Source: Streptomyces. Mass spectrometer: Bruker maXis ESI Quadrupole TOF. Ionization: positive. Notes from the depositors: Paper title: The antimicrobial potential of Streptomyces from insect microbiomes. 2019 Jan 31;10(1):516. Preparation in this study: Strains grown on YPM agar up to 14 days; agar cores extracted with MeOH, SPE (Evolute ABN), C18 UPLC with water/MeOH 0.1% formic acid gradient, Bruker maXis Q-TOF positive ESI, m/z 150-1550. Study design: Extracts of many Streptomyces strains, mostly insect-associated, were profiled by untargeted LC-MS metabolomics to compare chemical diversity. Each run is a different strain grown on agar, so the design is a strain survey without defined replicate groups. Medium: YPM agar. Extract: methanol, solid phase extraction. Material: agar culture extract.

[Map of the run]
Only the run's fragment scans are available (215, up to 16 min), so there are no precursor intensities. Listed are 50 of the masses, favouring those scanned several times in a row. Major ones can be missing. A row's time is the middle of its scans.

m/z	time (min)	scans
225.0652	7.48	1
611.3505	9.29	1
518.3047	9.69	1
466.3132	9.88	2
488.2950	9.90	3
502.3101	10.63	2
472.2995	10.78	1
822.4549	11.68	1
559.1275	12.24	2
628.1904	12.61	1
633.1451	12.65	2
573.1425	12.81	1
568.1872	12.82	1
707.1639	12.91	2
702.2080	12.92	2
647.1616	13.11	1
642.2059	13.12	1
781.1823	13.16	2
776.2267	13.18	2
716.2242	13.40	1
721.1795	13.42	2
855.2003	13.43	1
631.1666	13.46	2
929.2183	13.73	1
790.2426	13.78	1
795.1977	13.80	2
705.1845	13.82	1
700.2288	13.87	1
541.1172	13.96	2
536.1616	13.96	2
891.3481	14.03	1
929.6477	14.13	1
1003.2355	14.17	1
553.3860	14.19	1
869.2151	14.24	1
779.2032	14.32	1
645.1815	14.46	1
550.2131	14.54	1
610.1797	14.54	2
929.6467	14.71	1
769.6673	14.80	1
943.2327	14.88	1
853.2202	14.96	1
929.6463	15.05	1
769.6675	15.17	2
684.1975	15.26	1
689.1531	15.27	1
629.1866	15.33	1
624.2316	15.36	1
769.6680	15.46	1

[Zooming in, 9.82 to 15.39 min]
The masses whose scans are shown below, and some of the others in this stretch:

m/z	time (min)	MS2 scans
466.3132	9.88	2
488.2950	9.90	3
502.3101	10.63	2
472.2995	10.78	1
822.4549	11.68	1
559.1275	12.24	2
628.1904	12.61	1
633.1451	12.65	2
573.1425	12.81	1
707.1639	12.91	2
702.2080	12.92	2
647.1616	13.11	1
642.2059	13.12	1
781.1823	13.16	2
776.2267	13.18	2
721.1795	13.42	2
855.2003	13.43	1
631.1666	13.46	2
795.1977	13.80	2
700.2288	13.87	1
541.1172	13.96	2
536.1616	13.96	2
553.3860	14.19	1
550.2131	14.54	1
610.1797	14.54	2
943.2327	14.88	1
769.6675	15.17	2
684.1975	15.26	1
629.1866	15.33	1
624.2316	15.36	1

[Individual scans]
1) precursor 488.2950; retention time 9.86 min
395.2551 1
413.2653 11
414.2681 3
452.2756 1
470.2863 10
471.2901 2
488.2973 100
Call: Likely glycocholic acid, CC(CCC(=O)NCC(=O)O)C1CCC2C3C(O)CC4CC(O)CCC4(C)C3CC(O)C12C or a close isomer (C26H43NO6, [M+Na]+). (p = 0.81). Class: Steroids and steroid derivatives.
Peak assignments:
413.2653 C24H38NaO4+ (C2H5NO2 lost)
470.2863 C26H41NNaO5+ (H2O lost)
488.2973 C26H43NNaO6+ precursor
Candidates for C26H43NO6 [M+Na]+, with the chance of each:
glycocholic acid, CC(CCC(=O)NCC(=O)O)C1CCC2C3C(O)CC4CC(O)CCC4(C)C3CC(O)C12C (0.39)
CC(CCC(=O)NCC(=O)O)C1CCC2C3CC(O)C4CC(O)CCC4(C)C3CC(O)C12C (0.11)
CC(CCC(=O)NCC(=O)O)C1CCC2C3(O)CCC4CC(O)CCC4(C)C3CC(O)C12C (0.05)
not listed (0.45)

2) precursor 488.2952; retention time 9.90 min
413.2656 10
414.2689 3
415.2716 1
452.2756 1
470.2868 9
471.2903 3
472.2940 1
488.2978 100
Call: Likely glycocholic acid, CC(CCC(=O)NCC(=O)O)C1CCC2C3C(O)CC4CC(O)CCC4(C)C3CC(O)C12C or a close isomer (C26H43NO6, [M+Na]+). (p = 0.81). Class: Steroids and steroid derivatives.
Peak assignments:
413.2656 C24H38NaO4+ (C2H5NO2 lost)
470.2868 C26H41NNaO5+ (H2O lost)
488.2978 C26H43NNaO6+ precursor
Candidates for C26H43NO6 [M+Na]+, with the chance of each:
glycocholic acid, CC(CCC(=O)NCC(=O)O)C1CCC2C3C(O)CC4CC(O)CCC4(C)C3CC(O)C12C (0.39)
CC(CCC(=O)NCC(=O)O)C1CCC2C3CC(O)C4CC(O)CCC4(C)C3CC(O)C12C (0.11)
CC(CCC(=O)NCC(=O)O)C1CCC2C3(O)CCC4CC(O)CCC4(C)C3CC(O)C12C (0.05)
not listed (0.45)

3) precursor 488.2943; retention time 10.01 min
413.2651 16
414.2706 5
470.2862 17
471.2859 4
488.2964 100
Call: Likely glycocholic acid, CC(CCC(=O)NCC(=O)O)C1CCC2C3C(O)CC4CC(O)CCC4(C)C3CC(O)C12C or a close isomer (C26H43NO6, [M+Na]+). (p = 0.81). Class: Steroids and steroid derivatives.
Peak assignments:
413.2651 C24H38NaO4+ (C2H5NO2 lost)
470.2862 C26H41NNaO5+ (H2O lost)
488.2964 C26H43NNaO6+ precursor
Candidates for C26H43NO6 [M+Na]+, with the chance of each:
glycocholic acid, CC(CCC(=O)NCC(=O)O)C1CCC2C3C(O)CC4CC(O)CCC4(C)C3CC(O)C12C (0.39)
CC(CCC(=O)NCC(=O)O)C1CCC2C3CC(O)C4CC(O)CCC4(C)C3CC(O)C12C (0.11)
CC(CCC(=O)NCC(=O)O)C1CCC2C3(O)CCC4CC(O)CCC4(C)C3CC(O)C12C (0.05)
not listed (0.45)

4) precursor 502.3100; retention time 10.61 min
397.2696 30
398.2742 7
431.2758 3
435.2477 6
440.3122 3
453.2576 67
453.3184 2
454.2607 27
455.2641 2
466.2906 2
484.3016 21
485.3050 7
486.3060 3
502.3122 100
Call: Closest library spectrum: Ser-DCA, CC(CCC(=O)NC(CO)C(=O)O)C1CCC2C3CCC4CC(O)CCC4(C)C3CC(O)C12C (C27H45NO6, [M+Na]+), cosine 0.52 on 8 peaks; too weak to name it. Ranked ion formulas (unconfirmed): C24H44N3O8+, score 0.58. If right, neutral C24H43N3O8, [M+H]+. Under C24H44N3O8+: assigned product ions: 484.3016 C24H42N3O7+, 453.2576 C23H37N2O7+, 440.3122 C23H42N3O5+, 435.2477 C23H35N2O6+, 431.2758 C21H39N2O7+, 397.2696 C21H37N2O5+. Losses from the precursor: H2O to 484.3016.

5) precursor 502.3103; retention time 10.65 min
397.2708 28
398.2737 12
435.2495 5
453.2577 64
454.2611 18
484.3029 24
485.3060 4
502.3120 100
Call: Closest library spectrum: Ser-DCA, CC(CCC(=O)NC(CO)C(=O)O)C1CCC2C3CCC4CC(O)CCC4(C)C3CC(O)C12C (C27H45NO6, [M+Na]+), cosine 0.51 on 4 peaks; too weak to name it. Ranked ion formulas (unconfirmed): C24H44N3O8+, score 0.38. Losses from the precursor: H2O to 484.3029.

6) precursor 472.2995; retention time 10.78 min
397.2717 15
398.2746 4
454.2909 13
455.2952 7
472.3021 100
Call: Tentatively glycodeoxycholic acid, CC(CCC(=O)NCC(=O)O)C1CCC2C3CCC4CC(O)CCC4(C)C3CC(O)C12C (C26H43NO5, [M+Na]+). (p = 0.68).
Peak assignments:
397.2717 C24H38NaO3+ (C2H5NO2 lost)
454.2909 C26H41NNaO4+ (H2O lost)
472.3021 C26H43NNaO5+ precursor
Candidates for C26H43NO5 [M+Na]+, with the chance of each:
glycodeoxycholic acid, CC(CCC(=O)NCC(=O)O)C1CCC2C3CCC4CC(O)CCC4(C)C3CC(O)C12C (0.68)
Glycoursodeoxycholic acid, CC(CCC(=O)NCC(=O)O)C1CCC2C3C(O)CC4CC(O)CCC4(C)C3CCC12C (0.04)
Glycohyodeoxycholic acid, CC(CCC(=O)NCC(=O)O)C1CCC2C3CC(O)C4CC(O)CCC4(C)C3CCC12C (0.04)
not listed (0.24)

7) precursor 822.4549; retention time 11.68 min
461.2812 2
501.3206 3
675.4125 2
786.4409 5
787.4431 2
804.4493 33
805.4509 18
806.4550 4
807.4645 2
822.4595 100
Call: Losses from the precursor: H2O to 804.4493, 2 H2O to 786.4409.

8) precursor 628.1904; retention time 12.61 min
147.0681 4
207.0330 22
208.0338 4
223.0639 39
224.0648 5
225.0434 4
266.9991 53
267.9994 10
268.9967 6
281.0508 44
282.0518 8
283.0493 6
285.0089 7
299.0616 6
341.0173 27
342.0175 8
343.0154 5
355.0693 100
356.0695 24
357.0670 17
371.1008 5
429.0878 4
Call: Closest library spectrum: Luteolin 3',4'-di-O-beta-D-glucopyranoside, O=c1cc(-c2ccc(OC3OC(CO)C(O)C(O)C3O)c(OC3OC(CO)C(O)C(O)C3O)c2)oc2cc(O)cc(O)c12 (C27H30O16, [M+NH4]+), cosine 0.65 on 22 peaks; too weak to name it.

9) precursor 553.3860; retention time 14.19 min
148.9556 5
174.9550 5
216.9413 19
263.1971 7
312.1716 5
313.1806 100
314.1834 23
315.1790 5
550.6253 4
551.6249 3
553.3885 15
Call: Best ion formula, uncertain: C30H58NaO5S+. (p = 0.71).
Peak assignments:
263.1971 C15H28NaO2+
553.3885 C30H58NaO5S+ precursor
Candidates for C30H58O5S [M+Na]+, with the chance of each:
Didodecyl 3,3'-sulphinylbispropionate, CCCCCCCCCCCCOC(=O)CC[S+]([O-])CCC(=O)OCCCCCCCCCCCC (0.37)
not listed (0.63)

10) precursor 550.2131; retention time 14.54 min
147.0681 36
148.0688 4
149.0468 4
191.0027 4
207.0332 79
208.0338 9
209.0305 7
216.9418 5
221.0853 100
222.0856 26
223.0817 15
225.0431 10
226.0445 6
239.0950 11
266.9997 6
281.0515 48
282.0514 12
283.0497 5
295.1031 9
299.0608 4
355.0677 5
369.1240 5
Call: Reads as siloxane background ion. (p = 0.95)

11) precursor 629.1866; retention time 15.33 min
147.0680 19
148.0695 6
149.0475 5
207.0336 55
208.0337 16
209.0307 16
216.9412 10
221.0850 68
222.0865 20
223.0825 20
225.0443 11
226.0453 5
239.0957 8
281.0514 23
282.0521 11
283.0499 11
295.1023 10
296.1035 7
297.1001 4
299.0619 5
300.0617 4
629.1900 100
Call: Reads as siloxane background ion. (p = 0.95)

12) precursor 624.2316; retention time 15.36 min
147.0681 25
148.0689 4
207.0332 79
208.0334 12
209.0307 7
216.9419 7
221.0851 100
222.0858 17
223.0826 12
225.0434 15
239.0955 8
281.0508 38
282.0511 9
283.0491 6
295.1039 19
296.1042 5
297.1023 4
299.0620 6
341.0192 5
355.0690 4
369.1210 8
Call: Reads as siloxane background ion. (p = 0.95)

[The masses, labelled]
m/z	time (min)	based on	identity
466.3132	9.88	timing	probably [M+H]+ of the molecule that gives 488.2950 (likely glycocholic acid or an isomer)
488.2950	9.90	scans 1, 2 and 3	likely glycocholic acid or an isomer, C26H43NO6 [M+Na]+
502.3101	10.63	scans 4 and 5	unknown
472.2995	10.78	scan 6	tentatively glycodeoxycholic acid, C26H43NO5 [M+Na]+
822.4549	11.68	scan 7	unknown
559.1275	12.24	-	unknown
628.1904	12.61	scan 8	unknown
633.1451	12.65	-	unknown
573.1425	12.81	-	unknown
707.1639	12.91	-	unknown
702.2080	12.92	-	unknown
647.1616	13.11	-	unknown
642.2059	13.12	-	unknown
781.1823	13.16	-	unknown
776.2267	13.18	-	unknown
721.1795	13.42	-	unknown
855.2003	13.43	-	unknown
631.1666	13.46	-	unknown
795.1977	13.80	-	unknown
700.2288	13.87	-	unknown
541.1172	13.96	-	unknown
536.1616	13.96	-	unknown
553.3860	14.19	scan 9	tentatively C30H58NaO5S+
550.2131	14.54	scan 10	probably a siloxane background ion
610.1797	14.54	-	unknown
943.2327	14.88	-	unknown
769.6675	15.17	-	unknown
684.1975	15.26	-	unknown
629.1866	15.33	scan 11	probably a siloxane background ion
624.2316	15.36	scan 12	probably a siloxane background ion

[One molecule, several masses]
- At 9.90 min, 2 masses probably come from one molecule, likely glycocholic acid or an isomer (C26H43NO6): 488.2950 [M+Na]+ and 466.3132 [M+H]+.